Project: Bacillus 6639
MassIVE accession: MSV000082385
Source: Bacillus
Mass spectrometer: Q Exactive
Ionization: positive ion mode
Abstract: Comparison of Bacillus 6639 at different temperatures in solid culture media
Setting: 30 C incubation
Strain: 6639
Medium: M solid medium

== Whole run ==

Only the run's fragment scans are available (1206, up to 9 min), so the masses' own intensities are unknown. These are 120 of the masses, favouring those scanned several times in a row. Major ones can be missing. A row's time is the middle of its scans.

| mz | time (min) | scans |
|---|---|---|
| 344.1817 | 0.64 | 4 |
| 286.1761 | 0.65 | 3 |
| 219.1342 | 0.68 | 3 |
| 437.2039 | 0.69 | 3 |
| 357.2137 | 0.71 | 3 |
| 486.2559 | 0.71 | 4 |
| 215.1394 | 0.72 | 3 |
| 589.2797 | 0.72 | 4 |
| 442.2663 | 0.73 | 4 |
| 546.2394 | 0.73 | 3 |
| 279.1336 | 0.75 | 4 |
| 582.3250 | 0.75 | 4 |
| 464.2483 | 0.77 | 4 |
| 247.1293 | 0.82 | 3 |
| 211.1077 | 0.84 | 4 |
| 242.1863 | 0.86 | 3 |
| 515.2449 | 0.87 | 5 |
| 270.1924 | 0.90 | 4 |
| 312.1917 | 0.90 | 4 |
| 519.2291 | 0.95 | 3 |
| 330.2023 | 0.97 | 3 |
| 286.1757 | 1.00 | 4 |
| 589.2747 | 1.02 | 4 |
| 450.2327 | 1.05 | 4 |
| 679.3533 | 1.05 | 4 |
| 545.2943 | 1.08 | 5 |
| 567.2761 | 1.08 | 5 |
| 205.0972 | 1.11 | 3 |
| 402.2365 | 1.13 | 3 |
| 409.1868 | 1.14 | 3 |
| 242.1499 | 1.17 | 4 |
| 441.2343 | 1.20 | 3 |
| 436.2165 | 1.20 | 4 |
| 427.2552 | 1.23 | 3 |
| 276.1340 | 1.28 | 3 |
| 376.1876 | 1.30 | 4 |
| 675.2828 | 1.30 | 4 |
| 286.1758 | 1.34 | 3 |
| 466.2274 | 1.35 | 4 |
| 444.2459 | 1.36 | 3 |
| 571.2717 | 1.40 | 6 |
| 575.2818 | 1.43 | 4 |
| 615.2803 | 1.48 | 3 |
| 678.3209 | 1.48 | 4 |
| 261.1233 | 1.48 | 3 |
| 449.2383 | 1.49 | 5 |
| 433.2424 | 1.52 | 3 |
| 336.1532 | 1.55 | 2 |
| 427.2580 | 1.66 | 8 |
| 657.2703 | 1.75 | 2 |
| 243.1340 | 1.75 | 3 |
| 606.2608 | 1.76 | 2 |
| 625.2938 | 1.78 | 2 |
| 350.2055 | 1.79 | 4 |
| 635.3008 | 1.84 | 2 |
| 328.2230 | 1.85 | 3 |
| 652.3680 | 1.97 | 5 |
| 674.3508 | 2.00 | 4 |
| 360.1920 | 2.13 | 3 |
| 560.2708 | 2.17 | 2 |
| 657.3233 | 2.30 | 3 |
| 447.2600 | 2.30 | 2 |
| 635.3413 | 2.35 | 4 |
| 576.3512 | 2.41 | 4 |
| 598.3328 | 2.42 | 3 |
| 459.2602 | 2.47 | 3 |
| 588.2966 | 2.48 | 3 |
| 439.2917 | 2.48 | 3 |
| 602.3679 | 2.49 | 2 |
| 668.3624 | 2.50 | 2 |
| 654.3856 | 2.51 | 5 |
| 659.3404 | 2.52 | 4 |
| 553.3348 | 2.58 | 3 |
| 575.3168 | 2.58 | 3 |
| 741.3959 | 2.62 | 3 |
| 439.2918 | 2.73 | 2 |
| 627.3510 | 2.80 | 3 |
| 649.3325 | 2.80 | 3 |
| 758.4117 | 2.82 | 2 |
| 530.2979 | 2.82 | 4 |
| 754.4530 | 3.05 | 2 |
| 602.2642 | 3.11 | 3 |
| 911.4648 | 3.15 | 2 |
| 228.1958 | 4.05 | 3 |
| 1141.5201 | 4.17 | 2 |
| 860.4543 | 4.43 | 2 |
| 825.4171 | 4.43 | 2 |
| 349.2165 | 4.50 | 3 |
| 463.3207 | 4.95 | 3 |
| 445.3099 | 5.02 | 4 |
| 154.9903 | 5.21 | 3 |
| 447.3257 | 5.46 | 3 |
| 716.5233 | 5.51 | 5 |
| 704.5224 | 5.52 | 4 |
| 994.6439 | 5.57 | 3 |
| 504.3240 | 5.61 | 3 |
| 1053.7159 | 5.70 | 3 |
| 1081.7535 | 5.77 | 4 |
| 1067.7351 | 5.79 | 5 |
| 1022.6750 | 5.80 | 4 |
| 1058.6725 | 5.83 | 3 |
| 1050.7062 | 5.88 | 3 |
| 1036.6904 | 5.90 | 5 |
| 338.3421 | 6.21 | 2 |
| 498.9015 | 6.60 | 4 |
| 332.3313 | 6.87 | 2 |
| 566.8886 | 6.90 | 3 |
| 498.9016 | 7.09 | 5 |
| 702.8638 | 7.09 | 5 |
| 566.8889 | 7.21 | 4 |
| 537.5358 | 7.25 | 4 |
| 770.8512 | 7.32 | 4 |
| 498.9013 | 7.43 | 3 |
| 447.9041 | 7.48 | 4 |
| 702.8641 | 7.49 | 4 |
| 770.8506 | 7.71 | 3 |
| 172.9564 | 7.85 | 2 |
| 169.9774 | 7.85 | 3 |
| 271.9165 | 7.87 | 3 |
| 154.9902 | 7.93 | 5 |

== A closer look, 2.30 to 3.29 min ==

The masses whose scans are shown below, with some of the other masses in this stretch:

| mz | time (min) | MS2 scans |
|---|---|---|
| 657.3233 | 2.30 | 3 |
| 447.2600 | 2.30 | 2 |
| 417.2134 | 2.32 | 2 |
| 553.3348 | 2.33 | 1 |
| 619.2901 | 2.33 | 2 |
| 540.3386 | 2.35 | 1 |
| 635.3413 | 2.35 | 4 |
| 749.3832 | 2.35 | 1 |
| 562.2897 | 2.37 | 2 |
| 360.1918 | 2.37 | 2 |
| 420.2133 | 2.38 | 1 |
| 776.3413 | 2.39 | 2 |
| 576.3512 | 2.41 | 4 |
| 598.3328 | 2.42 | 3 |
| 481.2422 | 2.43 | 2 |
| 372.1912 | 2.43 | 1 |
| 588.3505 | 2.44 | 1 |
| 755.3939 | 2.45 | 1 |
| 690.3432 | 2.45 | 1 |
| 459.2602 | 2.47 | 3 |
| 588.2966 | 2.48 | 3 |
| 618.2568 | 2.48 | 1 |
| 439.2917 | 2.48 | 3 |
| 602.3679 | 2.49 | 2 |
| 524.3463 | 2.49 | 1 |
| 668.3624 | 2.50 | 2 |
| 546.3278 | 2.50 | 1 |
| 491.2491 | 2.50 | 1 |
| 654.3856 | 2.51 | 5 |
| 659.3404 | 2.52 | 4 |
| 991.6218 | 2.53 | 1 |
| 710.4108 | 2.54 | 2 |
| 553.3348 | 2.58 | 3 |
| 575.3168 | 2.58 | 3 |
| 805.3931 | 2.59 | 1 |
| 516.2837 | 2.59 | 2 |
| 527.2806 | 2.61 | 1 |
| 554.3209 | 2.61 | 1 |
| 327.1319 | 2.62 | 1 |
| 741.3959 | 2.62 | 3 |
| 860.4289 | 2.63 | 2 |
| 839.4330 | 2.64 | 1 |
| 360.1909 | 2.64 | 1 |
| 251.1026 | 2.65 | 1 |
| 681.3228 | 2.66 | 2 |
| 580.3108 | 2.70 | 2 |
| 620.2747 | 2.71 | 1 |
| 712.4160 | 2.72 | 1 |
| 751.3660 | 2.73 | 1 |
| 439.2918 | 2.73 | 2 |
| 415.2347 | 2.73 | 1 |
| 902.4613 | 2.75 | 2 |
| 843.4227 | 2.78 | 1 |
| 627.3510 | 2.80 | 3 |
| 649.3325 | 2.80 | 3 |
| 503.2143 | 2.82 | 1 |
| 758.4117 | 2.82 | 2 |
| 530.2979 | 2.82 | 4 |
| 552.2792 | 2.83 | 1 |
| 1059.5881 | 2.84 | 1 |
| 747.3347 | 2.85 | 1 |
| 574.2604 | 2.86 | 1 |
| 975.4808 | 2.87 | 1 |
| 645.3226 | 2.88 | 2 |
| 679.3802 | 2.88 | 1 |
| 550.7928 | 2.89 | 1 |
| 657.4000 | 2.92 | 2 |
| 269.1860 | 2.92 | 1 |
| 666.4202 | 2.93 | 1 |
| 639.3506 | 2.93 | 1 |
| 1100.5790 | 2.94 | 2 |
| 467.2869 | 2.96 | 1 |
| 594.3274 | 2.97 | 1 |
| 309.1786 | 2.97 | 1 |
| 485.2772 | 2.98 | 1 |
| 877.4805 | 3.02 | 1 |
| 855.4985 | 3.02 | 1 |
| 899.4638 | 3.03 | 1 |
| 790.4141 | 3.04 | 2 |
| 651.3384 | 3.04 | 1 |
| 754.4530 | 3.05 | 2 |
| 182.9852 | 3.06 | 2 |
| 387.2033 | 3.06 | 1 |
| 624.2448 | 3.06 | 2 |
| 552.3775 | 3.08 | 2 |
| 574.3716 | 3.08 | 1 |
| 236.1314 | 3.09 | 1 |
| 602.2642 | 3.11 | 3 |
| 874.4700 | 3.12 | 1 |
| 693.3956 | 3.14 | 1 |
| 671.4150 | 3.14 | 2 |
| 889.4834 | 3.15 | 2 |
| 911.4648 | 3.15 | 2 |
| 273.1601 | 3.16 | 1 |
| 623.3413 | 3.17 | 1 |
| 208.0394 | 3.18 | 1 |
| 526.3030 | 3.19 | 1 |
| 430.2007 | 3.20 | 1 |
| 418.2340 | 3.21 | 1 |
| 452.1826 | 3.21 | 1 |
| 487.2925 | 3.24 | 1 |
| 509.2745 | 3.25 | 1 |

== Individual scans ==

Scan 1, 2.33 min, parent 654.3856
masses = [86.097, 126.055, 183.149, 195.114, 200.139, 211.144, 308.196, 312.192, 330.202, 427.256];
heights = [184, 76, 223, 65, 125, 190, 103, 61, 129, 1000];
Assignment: Tentatively CCC(C)C(NC(=O)C(N)CC(N)=O)C(=O)N1CCCC1C(=O)N1CCCC1C(=O)NC(CC(C)C)C(=O)NC(C(=O)O)C(C)O or a related isomer (C30H51N7O9, [M+H]+).
Peak formulas, by exact mass:
  427.256 = C20H35N4O6+
  330.202 = C15H28N3O5+
  312.192 = C15H26N3O4+
  308.196 = C16H26N3O3+
  211.144 = C11H19N2O2+
  200.139 = C9H18N3O2+
  195.114 = C10H15N2O2+
  183.149 = C10H19N2O+
  126.055 = C6H8NO2+
  86.097 = C5H12N+

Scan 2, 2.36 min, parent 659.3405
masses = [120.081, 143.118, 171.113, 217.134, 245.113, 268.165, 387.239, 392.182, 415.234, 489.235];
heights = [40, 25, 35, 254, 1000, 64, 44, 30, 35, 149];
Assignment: Likely CC(NC(=O)C(N)C(C)C)C(=O)N1CCCC1C(=O)NC(Cc1ccccc1)C(=O)N1CCCC1C(=O)NC(CCC(=O)O)C(=O)O or a close isomer (C32H46N6O9, [M+H]+). Likely class: Carboxylic acids and derivatives.
Peak formulas, by exact mass:
  489.235 = C24H33N4O7+ (loss of C8H14N2O2)
  268.165 = C13H22N3O3+
  245.113 = C10H17N2O5+
  217.134 = C13H17N2O+

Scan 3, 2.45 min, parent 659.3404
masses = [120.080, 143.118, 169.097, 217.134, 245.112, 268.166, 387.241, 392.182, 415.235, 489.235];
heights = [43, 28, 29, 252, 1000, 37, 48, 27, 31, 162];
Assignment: Likely CC(NC(=O)C(N)C(C)C)C(=O)N1CCCC1C(=O)NC(Cc1ccccc1)C(=O)N1CCCC1C(=O)NC(CCC(=O)O)C(=O)O or a close isomer (C32H46N6O9, [M+H]+).
Peak formulas, by exact mass:
  489.235 = C24H33N4O7+ (loss of C8H14N2O2)
  217.134 = C13H17N2O+
  120.080 = C8H10N+

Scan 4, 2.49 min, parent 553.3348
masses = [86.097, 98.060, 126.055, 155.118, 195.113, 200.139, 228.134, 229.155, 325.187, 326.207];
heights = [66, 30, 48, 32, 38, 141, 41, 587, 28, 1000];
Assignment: Tentatively CCC(C)C(NC(=O)C(N)CC(N)=O)C(=O)N1CCCC1C(=O)N1CCCC1C(=O)NC(CC(C)C)C(=O)O or a related isomer (C26H44N6O7, [M+H]+). Likely class: Polypeptides.
Peak formulas, by exact mass:
  326.207 = C16H28N3O4+
  229.155 = C11H21N2O3+
  228.134 = C10H18N3O3+
  200.139 = C9H18N3O2+
  126.055 = C6H8NO2+
  86.097 = C5H12N+

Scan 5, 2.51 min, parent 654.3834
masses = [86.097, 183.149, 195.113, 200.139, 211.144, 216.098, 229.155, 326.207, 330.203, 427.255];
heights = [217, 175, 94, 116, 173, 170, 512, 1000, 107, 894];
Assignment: Tentatively CCC(C)C(NC(=O)C(N)CC(N)=O)C(=O)N1CCCC1C(=O)N1CCCC1C(=O)NC(CC(C)C)C(=O)NC(C(=O)O)C(C)O or a related isomer (C30H51N7O9, [M+H]+).
Peak formulas, by exact mass:
  427.255 = C20H35N4O6+
  326.207 = C16H28N3O4+
  229.155 = C11H21N2O3+
  211.144 = C11H19N2O2+
  200.139 = C9H18N3O2+
  195.113 = C10H15N2O2+
  183.149 = C10H19N2O+
  86.097 = C5H12N+
Structure candidates for C30H51N7O9 [M+H]+, most likely first:
  CCC(C)C(NC(=O)C(N)CC(N)=O)C(=O)N1CCCC1C(=O)N1CCCC1C(=O)NC(CC(C)C)C(=O)NC(C(=O)O)C(C)O 0.17
  CC(C)CC(NC(=O)C1CCCN1C(=O)C1CCCN1C(=O)C(CC(C)C)NC(=O)C(N)CC(N)=O)C(=O)NC(C(=O)O)C(C)O 0.06
  none of these 0.77

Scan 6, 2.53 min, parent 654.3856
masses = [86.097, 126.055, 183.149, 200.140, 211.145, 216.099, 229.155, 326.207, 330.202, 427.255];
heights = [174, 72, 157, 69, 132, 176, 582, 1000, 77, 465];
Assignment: Tentatively CCC(C)C(NC(=O)C(N)CC(N)=O)C(=O)N1CCCC1C(=O)N1CCCC1C(=O)NC(CC(C)C)C(=O)NC(C(=O)O)C(C)O or a related isomer (C30H51N7O9, [M+H]+). Likely class: Polypeptides.
Peak formulas, by exact mass:
  427.255 = C20H35N4O6+
  330.202 = C15H28N3O5+
  326.207 = C16H28N3O4+
  229.155 = C11H21N2O3+
  211.145 = C11H19N2O2+
  200.140 = C9H18N3O2+
  183.149 = C10H19N2O+
  126.055 = C6H8NO2+
  86.097 = C5H12N+
Structure candidates for C30H51N7O9 [M+H]+, most likely first:
  CCC(C)C(NC(=O)C(N)CC(N)=O)C(=O)N1CCCC1C(=O)N1CCCC1C(=O)NC(CC(C)C)C(=O)NC(C(=O)O)C(C)O 0.17
  CC(C)CC(NC(=O)C1CCCN1C(=O)C1CCCN1C(=O)C(CC(C)C)NC(=O)C(N)CC(N)=O)C(=O)NC(C(=O)O)C(C)O 0.06
  none of these 0.77

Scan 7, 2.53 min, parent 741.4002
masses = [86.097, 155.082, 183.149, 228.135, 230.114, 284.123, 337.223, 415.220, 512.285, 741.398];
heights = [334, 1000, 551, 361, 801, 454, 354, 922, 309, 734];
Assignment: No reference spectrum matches. No confident formula. Low-mass fragments fit 155.082 C7H11N2O2+, 86.097 C5H12N+. Possible markers: 86.097 (leucine or isoleucine immonium).

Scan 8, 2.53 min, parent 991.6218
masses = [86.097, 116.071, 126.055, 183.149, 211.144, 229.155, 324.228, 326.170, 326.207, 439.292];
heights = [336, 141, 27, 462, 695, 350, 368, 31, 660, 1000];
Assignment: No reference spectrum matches. No confident formula. Low-mass fragments fit 116.071 C5H10NO2+, 86.097 C5H12N+. Possible markers: 86.097 (leucine or isoleucine immonium).

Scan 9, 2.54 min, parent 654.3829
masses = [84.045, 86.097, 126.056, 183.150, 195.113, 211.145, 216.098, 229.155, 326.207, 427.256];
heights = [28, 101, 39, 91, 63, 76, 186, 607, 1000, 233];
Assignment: Tentatively CCC(C)C(NC(=O)C(N)CC(N)=O)C(=O)N1CCCC1C(=O)N1CCCC1C(=O)NC(CC(C)C)C(=O)NC(C(=O)O)C(C)O or a related isomer (C30H51N7O9, [M+H]+).
Peak formulas, by exact mass:
  427.256 = C20H35N4O6+
  326.207 = C16H28N3O4+
  229.155 = C11H21N2O3+
  216.098 = C8H14N3O4+
  211.145 = C11H19N2O2+
  195.113 = C10H15N2O2+
  183.150 = C10H19N2O+
  86.097 = C5H12N+
Structure candidates for C30H51N7O9 [M+H]+, most likely first:
  CCC(C)C(NC(=O)C(N)CC(N)=O)C(=O)N1CCCC1C(=O)N1CCCC1C(=O)NC(CC(C)C)C(=O)NC(C(=O)O)C(C)O 0.17
  CC(C)CC(NC(=O)C1CCCN1C(=O)C1CCCN1C(=O)C(CC(C)C)NC(=O)C(N)CC(N)=O)C(=O)NC(C(=O)O)C(C)O 0.06
  none of these 0.77

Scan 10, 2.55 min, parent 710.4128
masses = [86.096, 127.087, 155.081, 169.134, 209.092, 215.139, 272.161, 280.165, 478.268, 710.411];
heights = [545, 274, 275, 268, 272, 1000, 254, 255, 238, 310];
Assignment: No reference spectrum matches. No confident formula. Low-mass fragments fit 169.134 C9H17N2O+, 155.081 C7H11N2O2+, 127.087 C6H11N2O+, 86.096 C5H12N+. Possible markers: 86.096 (leucine or isoleucine immonium).

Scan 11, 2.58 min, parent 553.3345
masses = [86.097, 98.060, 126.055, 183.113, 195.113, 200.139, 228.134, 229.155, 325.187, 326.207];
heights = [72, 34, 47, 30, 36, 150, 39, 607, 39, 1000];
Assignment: Tentatively CCC(C)C(NC(=O)C(N)CC(N)=O)C(=O)N1CCCC1C(=O)N1CCCC1C(=O)NC(CC(C)C)C(=O)O or a related isomer (C26H44N6O7, [M+H]+).
Peak formulas, by exact mass:
  326.207 = C16H28N3O4+
  229.155 = C11H21N2O3+
  200.139 = C9H18N3O2+
  126.055 = C6H8NO2+
  86.097 = C5H12N+

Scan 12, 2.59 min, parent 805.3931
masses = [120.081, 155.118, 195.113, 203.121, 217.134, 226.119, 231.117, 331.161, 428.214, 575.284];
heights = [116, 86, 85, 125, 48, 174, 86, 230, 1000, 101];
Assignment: C37H57N8O10S+; most likely C37H56N8O10S as [M+H]+. No structure assigned.
Peak formulas, by exact mass:
  226.119 = C10H16N3O3+
  217.134 = C13H17N2O+
  203.121 = C9H19N2OS+
  155.118 = C8H15N2O+
  120.081 = C8H10N+

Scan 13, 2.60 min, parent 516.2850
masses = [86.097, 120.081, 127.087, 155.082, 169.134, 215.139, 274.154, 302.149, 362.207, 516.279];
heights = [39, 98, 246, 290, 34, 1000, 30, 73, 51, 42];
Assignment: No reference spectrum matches. Candidate ion formulas, none certain: C31H38N3O4+, score 0.29. Low-mass fragments fit 155.082 C7H11N2O2+, 127.087 C6H11N2O+, 120.081 C8H10N+.

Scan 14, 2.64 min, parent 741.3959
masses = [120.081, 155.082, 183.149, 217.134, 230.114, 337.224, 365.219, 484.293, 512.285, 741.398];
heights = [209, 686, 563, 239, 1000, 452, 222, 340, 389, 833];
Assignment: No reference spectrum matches. No confident formula. Low-mass fragments fit 155.082 C7H11N2O2+, 120.081 C8H10N+. Possible markers: 120.081 (phenylalanine immonium).

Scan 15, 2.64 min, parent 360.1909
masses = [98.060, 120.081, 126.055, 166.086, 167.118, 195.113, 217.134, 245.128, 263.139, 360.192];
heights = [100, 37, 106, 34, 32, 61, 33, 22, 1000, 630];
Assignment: Tentatively Pro-Pro-Phe, O=C(O)C(Cc1ccccc1)NC(=O)C1CCCN1C(=O)C1CCCN1 or a related isomer (C19H25N3O4, [M+H]+).
Peak formulas, by exact mass:
  360.192 = C19H26N3O4+ precursor
  263.139 = C14H19N2O3+ (loss of C5H7NO)
  195.113 = C10H15N2O2+ (loss of C9H11NO2)
  126.055 = C6H8NO2+
  98.060 = C5H8NO+

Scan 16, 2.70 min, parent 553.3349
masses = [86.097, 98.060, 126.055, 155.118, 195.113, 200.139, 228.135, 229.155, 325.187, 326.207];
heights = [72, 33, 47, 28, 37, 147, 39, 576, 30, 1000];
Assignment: Tentatively CCC(C)C(NC(=O)C(N)CC(N)=O)C(=O)N1CCCC1C(=O)N1CCCC1C(=O)NC(CC(C)C)C(=O)O or a related isomer (C26H44N6O7, [M+H]+).
Peak formulas, by exact mass:
  326.207 = C16H28N3O4+
  229.155 = C11H21N2O3+
  200.139 = C9H18N3O2+
  126.055 = C6H8NO2+
  86.097 = C5H12N+

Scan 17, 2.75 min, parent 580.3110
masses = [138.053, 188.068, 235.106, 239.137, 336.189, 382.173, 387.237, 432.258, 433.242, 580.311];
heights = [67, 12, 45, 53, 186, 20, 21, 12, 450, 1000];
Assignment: Likely CC(C)C(N)C(=O)NC(C(=O)N1CCCC1C(=O)N1CCCC1C(=O)NC(Cc1ccccc1)C(=O)O)C(C)C or a close isomer (C29H43N5O6, [M+Na]+). Likely class: Polypeptides.
Peak formulas, by exact mass:
  580.311 = C29H43N5NaO6+ precursor
  433.242 = C20H34N4NaO5+ (loss of C9H9NO)
  387.237 = C19H32N4NaO3+ (loss of C10H11NO3)
  336.189 = C15H27N3NaO4+
  239.137 = C10H20N2NaO3+
  235.106 = C10H16N2NaO3+
  138.053 = C5H9NNaO2+

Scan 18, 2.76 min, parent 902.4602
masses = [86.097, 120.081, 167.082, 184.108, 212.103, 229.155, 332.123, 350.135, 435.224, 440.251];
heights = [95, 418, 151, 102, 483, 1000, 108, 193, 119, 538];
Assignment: Best ion formula, uncertain: C42H64N9O13+.
Peak formulas, by exact mass:
  350.135 = C16H20N3O6+
  332.123 = C16H18N3O5+
  229.155 = C11H21N2O3+
  212.103 = C9H14N3O3+
  184.108 = C8H14N3O2+
  167.082 = C8H11N2O2+
  120.081 = C8H10N+
  86.097 = C5H12N+

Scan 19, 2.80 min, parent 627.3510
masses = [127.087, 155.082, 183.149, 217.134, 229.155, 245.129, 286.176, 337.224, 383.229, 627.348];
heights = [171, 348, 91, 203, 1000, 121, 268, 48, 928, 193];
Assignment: Likely Isoleucine, L-prolyl-phenylalanyl-prolylglycyl-prolyl-, CCC(C)C(NC(=O)C1CCCN1C(=O)CNC(=O)C1CCCN1C(=O)C(Cc1ccccc1)NC(=O)C1CCCN1)C(=O)O or a close isomer (C32H46N6O7, [M+H]+).
Peak formulas, by exact mass:
  627.348 = C32H47N6O7+ precursor
  383.229 = C18H31N4O5+
  337.224 = C17H29N4O3+
  286.176 = C13H24N3O4+
  245.129 = C14H17N2O2+
  229.155 = C11H21N2O3+
  217.134 = C13H17N2O+
  183.149 = C10H19N2O+
  155.082 = C7H11N2O2+
  127.087 = C6H11N2O+

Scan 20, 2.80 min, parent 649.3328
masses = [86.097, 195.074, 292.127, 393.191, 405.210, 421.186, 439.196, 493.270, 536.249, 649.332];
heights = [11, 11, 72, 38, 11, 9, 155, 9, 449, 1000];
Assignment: Appears at about the same time as scan 19, and the two masses fit one molecule, C32H46N6O7, as [M+H]+ there and [M+Na]+ here. Tentatively Isoleucine, L-prolyl-phenylalanyl-prolylglycyl-prolyl-, CCC(C)C(NC(=O)C1CCCN1C(=O)CNC(=O)C1CCCN1C(=O)C(Cc1ccccc1)NC(=O)C1CCCN1)C(=O)O or a related isomer (C32H46N6O7, [M+Na]+).
Peak formulas, by exact mass:
  649.332 = C32H46N6NaO7+ precursor
  439.196 = C21H28N4NaO5+
  292.127 = C12H19N3NaO4+

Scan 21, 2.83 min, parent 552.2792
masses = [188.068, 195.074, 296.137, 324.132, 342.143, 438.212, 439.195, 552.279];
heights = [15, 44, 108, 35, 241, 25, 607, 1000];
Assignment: Tentatively CC(C)CC(NC(=O)C1CCCN1C(=O)C(Cc1ccccc1)NC(=O)C1CCCN1C(=O)CN)C(=O)O or a related isomer (C27H39N5O6, [M+Na]+). Likely class: Polypeptides.
Peak formulas, by exact mass:
  552.279 = C27H39N5NaO6+ precursor
  439.195 = C21H28N4NaO5+ (loss of C6H11NO)
  438.212 = C21H29N5NaO4+ (loss of C6H10O2)
  342.143 = C16H21N3NaO4+
  195.074 = C7H12N2NaO3+

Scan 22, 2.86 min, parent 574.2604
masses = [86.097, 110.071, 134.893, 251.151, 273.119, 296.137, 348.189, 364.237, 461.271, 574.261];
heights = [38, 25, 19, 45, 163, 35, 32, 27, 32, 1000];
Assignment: Comes out with scan 21, and the two masses fit one molecule, C27H39N5O6, as [M+Na]+ there and [M+2Na-H]+ here. Without that clue: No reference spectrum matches. No confident formula. Low-mass fragments fit 110.071 C5H8N3+, 86.097 C5H12N+. Possible markers: 110.071 (histidine immonium), 86.097 (leucine or isoleucine immonium).

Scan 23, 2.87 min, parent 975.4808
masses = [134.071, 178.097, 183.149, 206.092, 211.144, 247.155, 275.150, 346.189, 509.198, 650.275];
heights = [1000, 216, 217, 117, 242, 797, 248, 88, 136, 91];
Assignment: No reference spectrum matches. No confident formula. Low-mass fragments fit 134.071 C7H8N3+.

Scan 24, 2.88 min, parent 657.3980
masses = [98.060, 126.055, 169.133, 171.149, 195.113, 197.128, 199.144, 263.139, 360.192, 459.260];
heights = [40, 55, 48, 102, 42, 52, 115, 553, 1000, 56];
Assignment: Likely CC(C)C(N)C(=O)NC(C(=O)NC(C(=O)N1CCCC1C(=O)N1CCCC1C(=O)NC(Cc1ccccc1)C(=O)O)C(C)C)C(C)C or a close isomer (C34H52N6O7, [M+H]+).
Peak formulas, by exact mass:
  459.260 = C24H35N4O5+ (loss of C10H18N2O2)
  360.192 = C19H26N3O4+
  263.139 = C14H19N2O3+
  199.144 = C10H19N2O2+
  197.128 = C10H17N2O2+
  195.113 = C10H15N2O2+
  171.149 = C9H19N2O+
  169.133 = C9H17N2O+
  126.055 = C6H8NO2+

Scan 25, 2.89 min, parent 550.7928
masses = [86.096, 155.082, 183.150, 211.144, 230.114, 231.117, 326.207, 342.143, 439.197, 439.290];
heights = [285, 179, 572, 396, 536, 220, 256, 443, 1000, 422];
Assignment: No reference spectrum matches. No confident formula. Low-mass fragments fit 155.082 C7H11N2O2+, 86.096 C5H12N+. Possible markers: 86.096 (leucine or isoleucine immonium).

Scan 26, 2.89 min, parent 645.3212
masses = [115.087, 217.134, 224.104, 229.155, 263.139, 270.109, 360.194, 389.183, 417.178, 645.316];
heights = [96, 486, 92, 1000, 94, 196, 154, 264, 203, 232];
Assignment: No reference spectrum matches. No confident formula. Low-mass fragments fit 115.087 C5H11N2O+.

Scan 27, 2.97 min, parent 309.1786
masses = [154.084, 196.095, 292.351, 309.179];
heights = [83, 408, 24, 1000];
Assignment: The ion is C14H26N2NaO4+.
Peak formulas, by exact mass:
  309.179 = C14H26N2NaO4+ precursor
  196.095 = C8H15NNaO3+ (loss of C6H11NO)
  154.084 = C6H13NNaO2+ (loss of C8H13NO2)

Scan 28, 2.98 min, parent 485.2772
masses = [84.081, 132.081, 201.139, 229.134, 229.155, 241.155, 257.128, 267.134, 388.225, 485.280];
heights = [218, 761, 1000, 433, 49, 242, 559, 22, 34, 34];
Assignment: C26H37N4O5+; most likely C26H36N4O5 as [M+H]+. No structure assigned.
Peak formulas, by exact mass:
  485.280 = C26H37N4O5+ precursor
  257.128 = C15H17N2O2+
  241.155 = C12H21N2O3+
  229.155 = C11H21N2O3+
  229.134 = C14H17N2O+
  201.139 = C13H17N2+
  132.081 = C9H10N+
  84.081 = C5H10N+

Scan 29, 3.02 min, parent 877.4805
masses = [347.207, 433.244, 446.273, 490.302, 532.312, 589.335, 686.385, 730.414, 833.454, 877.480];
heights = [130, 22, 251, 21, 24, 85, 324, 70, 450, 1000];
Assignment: C43H66N8NaO10+; most likely C43H66N8O10 as [M+Na]+. No structure assigned. Likely class: Polypeptides.
Structure candidates for C43H66N8O10 [M+Na]+, most likely first:
  CC(C)C(NC(=O)C(NC(=O)C1CCCN1C(=O)C(N)C(C)O)C(C)C)C(=O)NC(C(=O)N1CCCC1C(=O)N1CCCC1C(=O)NC(Cc1ccccc1)C(=O)O)C(C)C 0.48
  none of these 0.52

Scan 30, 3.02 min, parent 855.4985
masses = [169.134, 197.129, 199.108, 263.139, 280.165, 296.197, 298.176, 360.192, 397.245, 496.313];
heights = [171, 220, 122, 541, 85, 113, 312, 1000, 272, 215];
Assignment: Appears at about the same time as scan 29, and the two masses fit one molecule, C43H66N8O10, as [M+Na]+ there and [M+H]+ here. Tentatively CC(C)C(NC(=O)C(NC(=O)C1CCCN1C(=O)C(N)C(C)O)C(C)C)C(=O)NC(C(=O)N1CCCC1C(=O)N1CCCC1C(=O)NC(Cc1ccccc1)C(=O)O)C(C)C or a related isomer (C43H66N8O10, [M+H]+). Likely class: Polypeptides.
Peak formulas, by exact mass:
  298.176 = C14H24N3O4+
  296.197 = C15H26N3O3+
  280.165 = C14H22N3O3+
  263.139 = C14H19N2O3+
  199.108 = C9H15N2O3+
  197.129 = C10H17N2O2+
  169.134 = C9H17N2O+

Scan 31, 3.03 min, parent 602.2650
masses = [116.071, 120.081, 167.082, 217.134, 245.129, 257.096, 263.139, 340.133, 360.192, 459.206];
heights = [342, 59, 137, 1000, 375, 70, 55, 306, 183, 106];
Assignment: C29H40N5O7S+; most likely C29H39N5O7S as [M+H]+. No structure assigned.
Peak formulas, by exact mass:
  459.206 = C23H31N4O4S+ (loss of C6H9NO3)
  340.133 = C15H22N3O4S+
  263.139 = C14H19N2O3+
  245.129 = C14H17N2O2+
  217.134 = C13H17N2O+
  167.082 = C8H11N2O2+
  120.081 = C8H10N+
  116.071 = C5H10NO2+
Structure candidates for C29H39N5O7S [M+H]+, most likely first:
  CSCCC(NC(=O)C1CCC(=O)N1)C(=O)N1CCCC1C(=O)NC(Cc1ccccc1)C(=O)N1CCCC1C(=O)O (in silico) 0.22
  none of these 0.78

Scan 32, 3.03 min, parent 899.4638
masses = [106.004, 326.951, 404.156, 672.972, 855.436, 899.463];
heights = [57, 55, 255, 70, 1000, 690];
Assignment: Comes out with scan 30, and together they fit one molecule, C43H66N8O10, as [M+H]+ there and [M+2Na-H]+ here. From this scan alone: Best ion formula, uncertain: C45H64N8NaO10+.
Peak formulas, by exact mass:
  899.463 = C45H64N8NaO10+ precursor
  855.436 = C43H60N8NaO9+ (loss of C2H4O)
  106.004 = C4N3O+
Structure candidates for C45H64N8O10 [M+Na]+, most likely first:
  Spinorphin, CC(C)CC(N)C(=O)NC(C(=O)NC(C(=O)NC(Cc1ccc(O)cc1)C(=O)N1CCCC1C(=O)NC(Cc1c[nH]c2ccccc12)C(=O)NC(C(=O)O)C(C)O)C(C)C)C(C)C 0.22
  none of these 0.78

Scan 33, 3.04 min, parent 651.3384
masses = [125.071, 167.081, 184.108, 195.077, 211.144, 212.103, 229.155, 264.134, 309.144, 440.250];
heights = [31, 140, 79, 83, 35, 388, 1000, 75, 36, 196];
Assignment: C30H47N6O10+; most likely C30H46N6O10 as [M+H]+. No structure assigned.
Peak formulas, by exact mass:
  264.134 = C13H18N3O3+
  229.155 = C11H21N2O3+
  212.103 = C9H14N3O3+
  195.077 = C9H11N2O3+
  184.108 = C8H14N3O2+
  167.081 = C8H11N2O2+

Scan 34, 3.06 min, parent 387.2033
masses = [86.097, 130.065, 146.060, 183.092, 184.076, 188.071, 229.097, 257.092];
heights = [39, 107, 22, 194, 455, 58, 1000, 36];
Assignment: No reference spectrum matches. Candidate ion formulas, none certain: C20H27N4O4+, score 0.30. Low-mass fragments fit 130.065 C9H8N+.

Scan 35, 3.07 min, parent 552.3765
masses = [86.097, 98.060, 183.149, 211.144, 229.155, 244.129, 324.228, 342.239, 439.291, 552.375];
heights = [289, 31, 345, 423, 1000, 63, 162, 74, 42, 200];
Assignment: C28H50N5O6+; most likely C28H49N5O6 as [M+H]+. No structure assigned.
Peak formulas, by exact mass:
  552.375 = C28H50N5O6+ precursor
  439.291 = C22H39N4O5+ (loss of C6H11NO)
  342.239 = C17H32N3O4+
  324.228 = C17H30N3O3+
  244.129 = C10H18N3O4+
  229.155 = C11H21N2O3+
  211.144 = C11H19N2O2+
  183.149 = C10H19N2O+
  86.097 = C5H12N+
Structure candidates for C28H49N5O6 [M+H]+, most likely first:
  CC(C)CC(N)C(=O)N1CCCC1C(=O)NC(CC(C)C)C(=O)N1CCCC1C(=O)NC(CC(C)C)C(=O)O 0.33
  CCC(C)C(N)C(=O)N1CCCC1C(=O)NC(C(=O)N1CCCC1C(=O)NC(C(=O)O)C(C)CC)C(C)CC (in silico) 0.10
  none of these 0.57

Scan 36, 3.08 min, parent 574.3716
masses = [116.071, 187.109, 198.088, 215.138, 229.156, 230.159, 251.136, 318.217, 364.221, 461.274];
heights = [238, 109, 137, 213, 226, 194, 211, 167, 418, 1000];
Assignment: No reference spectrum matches. No confident formula. Low-mass fragments fit 116.071 C5H10NO2+.

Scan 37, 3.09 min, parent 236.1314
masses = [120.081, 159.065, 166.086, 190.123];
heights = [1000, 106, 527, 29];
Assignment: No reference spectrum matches. No confident formula.

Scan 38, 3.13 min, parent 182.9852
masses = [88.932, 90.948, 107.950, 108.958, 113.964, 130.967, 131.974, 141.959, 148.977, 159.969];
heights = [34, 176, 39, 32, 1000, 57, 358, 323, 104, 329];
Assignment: Likely inorganic or metal-containing ion.

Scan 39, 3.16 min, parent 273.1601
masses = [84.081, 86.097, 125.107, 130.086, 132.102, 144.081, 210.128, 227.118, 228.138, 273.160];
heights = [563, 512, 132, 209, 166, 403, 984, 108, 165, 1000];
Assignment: Best ion formula, uncertain: C16H21N2O2+. This spectrum alone may not be enough to confirm it.
Peak formulas, by exact mass:
  273.160 = C16H21N2O2+ precursor
  228.138 = C15H18NO+ (loss of CH3NO)
  227.118 = C14H15N2O+ (loss of C2H6O)
  210.128 = C15H16N+ (loss of CH5NO2)
  144.081 = C10H10N+ (loss of C6H11NO2)
  132.102 = C6H14NO2+ (loss of C10H7N)
  130.086 = C6H12NO2+ (loss of C10H9N)
  125.107 = C7H13N2+ (loss of C9H8O2)
  86.097 = C5H12N+ (loss of C11H9NO2)
  84.081 = C5H10N+ (loss of C11H11NO2)

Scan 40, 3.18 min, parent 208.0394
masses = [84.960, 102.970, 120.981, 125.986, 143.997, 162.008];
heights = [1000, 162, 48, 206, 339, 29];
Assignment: Probably not a sample metabolite as such: calcium adduct ion, CaC7H10N3O2+.

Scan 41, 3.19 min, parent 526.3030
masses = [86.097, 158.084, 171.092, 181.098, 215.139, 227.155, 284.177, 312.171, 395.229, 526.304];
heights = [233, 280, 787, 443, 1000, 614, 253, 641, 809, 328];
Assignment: Best ion formula, uncertain: C28H40N5O5+.
Peak formulas, by exact mass:
  526.304 = C28H40N5O5+ precursor
  395.229 = C19H31N4O5+ (loss of C9H9N)
  312.171 = C18H22N3O2+
  284.177 = C19H24O2+•
  227.155 = C15H19N2+
  215.139 = C10H19N2O3+
  181.098 = C9H13N2O2+
  171.092 = C11H11N2+
  158.084 = C10H10N2+•
  86.097 = C5H12N+

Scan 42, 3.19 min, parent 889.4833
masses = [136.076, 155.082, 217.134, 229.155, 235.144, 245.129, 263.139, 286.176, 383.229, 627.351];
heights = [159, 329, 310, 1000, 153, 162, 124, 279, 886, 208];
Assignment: Tentatively CCC(C)C(NC(=O)C1CCCN1C(=O)CNC(=O)C1CCCN1C(=O)C(Cc1ccccc1)NC(=O)C1CCCN1C(=O)C(Cc1ccc(O)cc1)NC(=O)C(N)C(C)C)C(=O)O or a related isomer (C46H64N8O10, [M+H]+).
Peak formulas, by exact mass:
  286.176 = C13H24N3O4+
  263.139 = C14H19N2O3+
  245.129 = C14H17N2O2+
  235.144 = C13H19N2O2+
  229.155 = C11H21N2O3+
  217.134 = C13H17N2O+
  155.082 = C7H11N2O2+
  136.076 = C8H10NO+
Structure candidates for C46H64N8O10 [M+H]+, most likely first:
  CCC(C)C(NC(=O)C1CCCN1C(=O)CNC(=O)C1CCCN1C(=O)C(Cc1ccccc1)NC(=O)C1CCCN1C(=O)C(Cc1ccc(O)cc1)NC(=O)C(N)C(C)C)C(=O)O 0.37
  CCC(C)C(NC(=O)C1CCCN1C(=O)CNC(=O)C1CCCN1C(=O)C(Cc1ccccc1)NC(=O)C1CCCN1C(=O)C(NC(=O)C(N)Cc1ccc(O)cc1)C(C)C)C(=O)O (in silico) 0.03
  none of these 0.60

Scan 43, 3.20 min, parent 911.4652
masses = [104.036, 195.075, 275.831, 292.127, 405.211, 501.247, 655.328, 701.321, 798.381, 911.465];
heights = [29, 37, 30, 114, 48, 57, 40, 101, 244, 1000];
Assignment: Appears at about the same time as scan 42, and together they fit one molecule, C46H64N8O10, as [M+H]+ there and [M+Na]+ here. Tentatively CCC(C)C(NC(=O)C1CCCN1C(=O)CNC(=O)C1CCCN1C(=O)C(Cc1ccccc1)NC(=O)C1CCCN1C(=O)C(Cc1ccc(O)cc1)NC(=O)C(N)C(C)C)C(=O)O or a related isomer (C46H64N8O10, [M+Na]+).
Peak formulas, by exact mass:
  911.465 = C46H64N8NaO10+ precursor
  292.127 = C12H19N3NaO4+

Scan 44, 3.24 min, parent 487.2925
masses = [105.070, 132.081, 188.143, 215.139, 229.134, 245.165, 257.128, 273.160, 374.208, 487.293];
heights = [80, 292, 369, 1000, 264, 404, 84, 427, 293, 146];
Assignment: C26H39N4O5+; most likely C26H38N4O5 as [M+H]+. No structure assigned.
Peak formulas, by exact mass:
  487.293 = C26H39N4O5+ precursor
  374.208 = C20H28N3O4+ (loss of C6H11NO)
  273.160 = C16H21N2O2+
  257.128 = C15H17N2O2+
  245.165 = C15H21N2O+
  229.134 = C14H17N2O+
  215.139 = C10H19N2O3+
  188.143 = C13H18N+
  132.081 = C9H10N+
  105.070 = C8H9+

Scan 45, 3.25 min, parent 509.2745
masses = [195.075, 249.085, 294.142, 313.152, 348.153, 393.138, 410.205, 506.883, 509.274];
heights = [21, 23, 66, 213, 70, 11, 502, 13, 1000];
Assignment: Elutes with scan 44, and the two masses fit one molecule, C26H38N4O5, as [M+H]+ there and [M+Na]+ here. The ion is then C26H38N4NaO5+.
Peak formulas, by exact mass:
  509.274 = C26H38N4NaO5+ precursor
  410.205 = C21H29N3NaO4+ (loss of C5H9NO)
  348.153 = C15H23N3NaO5+ (loss of C11H15N)
  294.142 = C12H21N3NaO4+
  249.085 = C10H14N2NaO4+
  195.075 = C7H12N2NaO3+

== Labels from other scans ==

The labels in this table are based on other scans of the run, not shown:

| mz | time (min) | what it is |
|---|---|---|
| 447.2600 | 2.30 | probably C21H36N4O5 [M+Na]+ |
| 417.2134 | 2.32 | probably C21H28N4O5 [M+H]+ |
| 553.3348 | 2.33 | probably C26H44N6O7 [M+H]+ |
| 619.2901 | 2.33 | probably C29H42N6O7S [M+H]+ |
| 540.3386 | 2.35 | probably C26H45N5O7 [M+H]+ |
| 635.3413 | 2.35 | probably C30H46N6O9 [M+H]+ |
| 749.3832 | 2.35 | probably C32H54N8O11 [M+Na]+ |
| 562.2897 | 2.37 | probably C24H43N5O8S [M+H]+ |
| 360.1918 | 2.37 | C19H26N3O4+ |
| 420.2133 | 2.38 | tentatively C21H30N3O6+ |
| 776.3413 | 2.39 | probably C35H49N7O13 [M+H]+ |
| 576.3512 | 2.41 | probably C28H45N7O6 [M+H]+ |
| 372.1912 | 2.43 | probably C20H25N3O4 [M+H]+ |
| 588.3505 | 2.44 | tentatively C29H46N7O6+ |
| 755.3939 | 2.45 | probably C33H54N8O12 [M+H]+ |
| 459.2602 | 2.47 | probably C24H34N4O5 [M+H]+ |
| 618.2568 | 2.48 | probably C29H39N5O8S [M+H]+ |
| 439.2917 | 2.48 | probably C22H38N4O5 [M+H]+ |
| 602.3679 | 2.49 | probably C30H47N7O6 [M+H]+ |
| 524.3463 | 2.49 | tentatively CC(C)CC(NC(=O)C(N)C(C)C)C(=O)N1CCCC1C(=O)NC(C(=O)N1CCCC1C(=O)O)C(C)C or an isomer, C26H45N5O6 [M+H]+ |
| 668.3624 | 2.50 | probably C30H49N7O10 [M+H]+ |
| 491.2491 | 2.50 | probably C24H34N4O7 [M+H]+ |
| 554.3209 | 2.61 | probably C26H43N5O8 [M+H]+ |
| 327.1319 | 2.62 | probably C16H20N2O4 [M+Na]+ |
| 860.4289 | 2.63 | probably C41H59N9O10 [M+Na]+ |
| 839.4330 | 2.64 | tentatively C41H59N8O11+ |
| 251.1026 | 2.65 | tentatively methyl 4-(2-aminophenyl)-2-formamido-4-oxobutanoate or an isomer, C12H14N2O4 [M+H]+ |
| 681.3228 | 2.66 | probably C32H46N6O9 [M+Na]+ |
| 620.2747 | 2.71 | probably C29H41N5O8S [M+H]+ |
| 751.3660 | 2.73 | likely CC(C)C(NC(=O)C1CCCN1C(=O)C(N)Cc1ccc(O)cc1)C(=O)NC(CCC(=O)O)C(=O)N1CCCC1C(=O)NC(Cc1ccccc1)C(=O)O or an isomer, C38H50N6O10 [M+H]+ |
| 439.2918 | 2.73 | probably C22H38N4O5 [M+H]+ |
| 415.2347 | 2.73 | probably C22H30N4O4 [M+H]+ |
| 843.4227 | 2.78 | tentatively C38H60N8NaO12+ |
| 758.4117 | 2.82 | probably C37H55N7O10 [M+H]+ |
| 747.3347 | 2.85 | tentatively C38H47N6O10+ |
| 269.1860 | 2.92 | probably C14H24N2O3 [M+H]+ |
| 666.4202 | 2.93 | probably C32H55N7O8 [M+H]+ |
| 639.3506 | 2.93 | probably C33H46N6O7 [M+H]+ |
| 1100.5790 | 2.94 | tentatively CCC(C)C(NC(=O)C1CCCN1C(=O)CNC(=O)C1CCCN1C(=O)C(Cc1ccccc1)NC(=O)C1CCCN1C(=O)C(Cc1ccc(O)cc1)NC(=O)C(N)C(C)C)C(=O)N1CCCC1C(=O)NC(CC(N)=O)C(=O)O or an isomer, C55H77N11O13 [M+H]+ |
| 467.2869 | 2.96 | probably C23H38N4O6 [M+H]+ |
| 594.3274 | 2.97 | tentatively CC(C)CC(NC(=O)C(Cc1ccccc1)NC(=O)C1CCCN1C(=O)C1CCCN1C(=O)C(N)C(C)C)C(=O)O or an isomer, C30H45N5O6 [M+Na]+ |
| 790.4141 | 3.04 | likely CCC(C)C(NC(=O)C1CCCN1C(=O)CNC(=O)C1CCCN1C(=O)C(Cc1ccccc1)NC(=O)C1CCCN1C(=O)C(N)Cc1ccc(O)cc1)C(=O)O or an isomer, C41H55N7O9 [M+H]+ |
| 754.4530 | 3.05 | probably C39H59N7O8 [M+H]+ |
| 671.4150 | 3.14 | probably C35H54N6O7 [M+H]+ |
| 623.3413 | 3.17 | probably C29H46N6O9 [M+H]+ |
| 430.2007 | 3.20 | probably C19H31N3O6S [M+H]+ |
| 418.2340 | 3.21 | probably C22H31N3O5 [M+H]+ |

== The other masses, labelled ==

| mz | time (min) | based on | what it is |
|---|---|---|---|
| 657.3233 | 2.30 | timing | probably [M+Na]+ of the molecule that gives 635.3413 (C30H46N6O9) |
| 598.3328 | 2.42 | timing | probably [M+Na]+ of the molecule that gives 576.3512 (C28H45N7O6) |
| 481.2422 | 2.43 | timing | probably [M+Na]+ of the molecule that gives 459.2602 (C24H34N4O5) |
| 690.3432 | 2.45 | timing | probably [M+Na]+ of the molecule that gives 668.3624 (C30H49N7O10) |
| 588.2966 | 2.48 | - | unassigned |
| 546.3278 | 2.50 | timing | probably [M+Na]+ of the molecule that gives 524.3463 (C26H45N5O6) |
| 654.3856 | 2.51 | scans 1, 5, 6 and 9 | tentatively CCC(C)C(NC(=O)C(N)CC(N)=O)C(=O)N1CCCC1C(=O)N1CCCC1C(=O)NC(CC(C)C)C(=O)NC(C(=O)O)C(C)O or an isomer, C30H51N7O9 [M+H]+ |
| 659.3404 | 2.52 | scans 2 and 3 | likely CC(NC(=O)C(N)C(C)C)C(=O)N1CCCC1C(=O)NC(Cc1ccccc1)C(=O)N1CCCC1C(=O)NC(CCC(=O)O)C(=O)O or an isomer, C32H46N6O9 [M+H]+ |
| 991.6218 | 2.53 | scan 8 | unassigned |
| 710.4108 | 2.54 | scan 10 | unassigned |
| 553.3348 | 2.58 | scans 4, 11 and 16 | tentatively CCC(C)C(NC(=O)C(N)CC(N)=O)C(=O)N1CCCC1C(=O)N1CCCC1C(=O)NC(CC(C)C)C(=O)O or an isomer, C26H44N6O7 [M+H]+ |
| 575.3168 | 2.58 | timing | probably [M+Na]+ of the molecule that gives 553.3348 (C26H44N6O7) |
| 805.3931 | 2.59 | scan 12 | probably C37H56N8O10S [M+H]+ |
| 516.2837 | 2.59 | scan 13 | unassigned |
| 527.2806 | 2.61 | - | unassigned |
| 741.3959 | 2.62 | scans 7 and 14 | unassigned |
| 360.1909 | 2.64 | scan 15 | tentatively Pro-Pro-Phe or an isomer, C19H25N3O4 [M+H]+ |
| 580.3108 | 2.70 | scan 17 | likely CC(C)C(N)C(=O)NC(C(=O)N1CCCC1C(=O)N1CCCC1C(=O)NC(Cc1ccccc1)C(=O)O)C(C)C or an isomer, C29H43N5O6 [M+Na]+ |
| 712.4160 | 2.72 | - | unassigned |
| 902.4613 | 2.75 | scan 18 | tentatively C42H64N9O13+ |
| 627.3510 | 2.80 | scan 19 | likely Isoleucine, L-prolyl-phenylalanyl-prolylglycyl-prolyl- or an isomer, C32H46N6O7 [M+H]+ |
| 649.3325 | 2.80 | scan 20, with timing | probably [M+Na]+ of the molecule that gives 627.3510 (C32H46N6O7) |
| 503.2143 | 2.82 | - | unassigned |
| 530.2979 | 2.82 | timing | probably [M+H]+ of the molecule that gives 552.2792 (C27H39N5O6) |
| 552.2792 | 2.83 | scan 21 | tentatively CC(C)CC(NC(=O)C1CCCN1C(=O)C(Cc1ccccc1)NC(=O)C1CCCN1C(=O)CN)C(=O)O or an isomer, C27H39N5O6 [M+Na]+ |
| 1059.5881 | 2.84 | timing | probably [2M+H]+ of the molecule that gives 552.2792 (C27H39N5O6) |
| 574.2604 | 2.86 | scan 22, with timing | probably [M+2Na-H]+ of the molecule that gives 552.2792 (C27H39N5O6) |
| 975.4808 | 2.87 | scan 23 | unassigned |
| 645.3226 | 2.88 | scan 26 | unassigned |
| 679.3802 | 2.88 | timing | probably [M+Na]+ of the molecule that gives 657.4000 (C34H52N6O7) |
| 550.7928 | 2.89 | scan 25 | unassigned |
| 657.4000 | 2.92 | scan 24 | likely CC(C)C(N)C(=O)NC(C(=O)NC(C(=O)N1CCCC1C(=O)N1CCCC1C(=O)NC(Cc1ccccc1)C(=O)O)C(C)C)C(C)C or an isomer, C34H52N6O7 [M+H]+ |
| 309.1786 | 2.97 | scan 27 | C14H26N2NaO4+ |
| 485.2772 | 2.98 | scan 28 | probably C26H36N4O5 [M+H]+ |
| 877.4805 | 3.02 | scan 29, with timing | probably [M+Na]+ of the molecule that gives 855.4985 (C43H66N8O10) |
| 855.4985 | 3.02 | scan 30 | tentatively CC(C)C(NC(=O)C(NC(=O)C1CCCN1C(=O)C(N)C(C)O)C(C)C)C(=O)NC(C(=O)N1CCCC1C(=O)N1CCCC1C(=O)NC(Cc1ccccc1)C(=O)O)C(C)C or an isomer, C43H66N8O10 [M+H]+ |
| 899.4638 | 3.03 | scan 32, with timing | tentatively C45H64N8NaO10+, though it may just be [M+2Na-H]+ of the molecule that gives 855.4985 (C43H66N8O10) |
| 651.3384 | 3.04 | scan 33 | probably C30H46N6O10 [M+H]+ |
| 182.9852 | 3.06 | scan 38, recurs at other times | probably an inorganic or metal-containing ion (perhaps background, or a peak's tail) |
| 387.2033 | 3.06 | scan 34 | unassigned |
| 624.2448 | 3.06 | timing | probably [M+Na]+ of the molecule that gives 602.2642 (C29H39N5O7S) |
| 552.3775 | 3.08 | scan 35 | probably C28H49N5O6 [M+H]+ |
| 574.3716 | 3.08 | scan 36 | unassigned |
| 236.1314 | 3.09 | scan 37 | unassigned |
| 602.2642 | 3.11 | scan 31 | probably C29H39N5O7S [M+H]+ |
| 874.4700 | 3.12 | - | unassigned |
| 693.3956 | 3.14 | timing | probably [M+Na]+ of the molecule that gives 671.4150 (C35H54N6O7) |
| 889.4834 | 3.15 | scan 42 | tentatively CCC(C)C(NC(=O)C1CCCN1C(=O)CNC(=O)C1CCCN1C(=O)C(Cc1ccccc1)NC(=O)C1CCCN1C(=O)C(Cc1ccc(O)cc1)NC(=O)C(N)C(C)C)C(=O)O or an isomer, C46H64N8O10 [M+H]+ |
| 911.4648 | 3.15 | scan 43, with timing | probably [M+Na]+ of the molecule that gives 889.4834 (C46H64N8O10) |
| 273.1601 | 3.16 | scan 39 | tentatively C16H21N2O2+ |
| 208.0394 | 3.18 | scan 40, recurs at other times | probably a calcium adduct ion (perhaps background, or a peak's tail) |
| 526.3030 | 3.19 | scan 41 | tentatively C28H40N5O5+ |
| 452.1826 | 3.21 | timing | probably [M+Na]+ of the molecule that gives 430.2007 (C19H31N3O6S) |
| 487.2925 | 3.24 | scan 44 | probably C26H38N4O5 [M+H]+ |
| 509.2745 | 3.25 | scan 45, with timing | probably [M+Na]+ of the molecule that gives 487.2925 (C26H38N4O5) |

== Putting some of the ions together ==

- At 2.35 min, 2 masses probably come from one molecule, C30H46N6O9: 635.3413 [M+H]+ and 657.3233 [M+Na]+.
- At 2.41 min, 2 masses probably come from one molecule, C28H45N7O6: 576.3512 [M+H]+ and 598.3328 [M+Na]+.
- At 2.47 min, 2 masses probably come from one molecule, C24H34N4O5: 459.2602 [M+H]+ and 481.2422 [M+Na]+.
- At 2.49 min, 2 masses probably come from one molecule, tentatively CC(C)CC(NC(=O)C(N)C(C)C)C(=O)N1CCCC1C(=O)NC(C(=O)N1CCCC1C(=O)O)C(C)C or an isomer (C26H45N5O6): 524.3463 [M+H]+ and 546.3278 [M+Na]+.
- At 2.50 min, 2 masses probably come from one molecule, C30H49N7O10: 668.3624 [M+H]+ and 690.3432 [M+Na]+.
- At 2.58 min, 2 masses probably come from one molecule, tentatively CCC(C)C(NC(=O)C(N)CC(N)=O)C(=O)N1CCCC1C(=O)N1CCCC1C(=O)NC(CC(C)C)C(=O)O or an isomer (C26H44N6O7): 553.3348 [M+H]+ and 575.3168 [M+Na]+.
- At 2.80 min, 2 masses probably come from one molecule, likely Isoleucine, L-prolyl-phenylalanyl-prolylglycyl-prolyl- or an isomer (C32H46N6O7): 627.3510 [M+H]+ and 649.3325 [M+Na]+.
- At 2.83 min, 4 masses probably come from one molecule, tentatively CC(C)CC(NC(=O)C1CCCN1C(=O)C(Cc1ccccc1)NC(=O)C1CCCN1C(=O)CN)C(=O)O or an isomer (C27H39N5O6): 552.2792 [M+Na]+, 530.2979 [M+H]+, 574.2604 [M+2Na-H]+ and 1059.5881 [2M+H]+.
- At 2.92 min, 2 masses probably come from one molecule, likely CC(C)C(N)C(=O)NC(C(=O)NC(C(=O)N1CCCC1C(=O)N1CCCC1C(=O)NC(Cc1ccccc1)C(=O)O)C(C)C)C(C)C or an isomer (C34H52N6O7): 657.4000 [M+H]+ and 679.3802 [M+Na]+.
- At 3.02 min, 2 masses probably come from one molecule, tentatively CC(C)C(NC(=O)C(NC(=O)C1CCCN1C(=O)C(N)C(C)O)C(C)C)C(=O)NC(C(=O)N1CCCC1C(=O)N1CCCC1C(=O)NC(Cc1ccccc1)C(=O)O)C(C)C or an isomer (C43H66N8O10): 855.4985 [M+H]+ and 877.4805 [M+Na]+.
- At 3.11 min, 2 masses probably come from one molecule, C29H39N5O7S: 602.2642 [M+H]+ and 624.2448 [M+Na]+.
- At 3.14 min, 2 masses probably come from one molecule, C35H54N6O7: 671.4150 [M+H]+ and 693.3956 [M+Na]+.
- At 3.15 min, 2 masses probably come from one molecule, tentatively CCC(C)C(NC(=O)C1CCCN1C(=O)CNC(=O)C1CCCN1C(=O)C(Cc1ccccc1)NC(=O)C1CCCN1C(=O)C(Cc1ccc(O)cc1)NC(=O)C(N)C(C)C)C(=O)O or an isomer (C46H64N8O10): 889.4834 [M+H]+ and 911.4648 [M+Na]+.
- At 3.20 min, 2 masses probably come from one molecule, C19H31N3O6S: 430.2007 [M+H]+ and 452.1826 [M+Na]+.
- At 3.24 min, 2 masses probably come from one molecule, C26H38N4O5: 487.2925 [M+H]+ and 509.2745 [M+Na]+.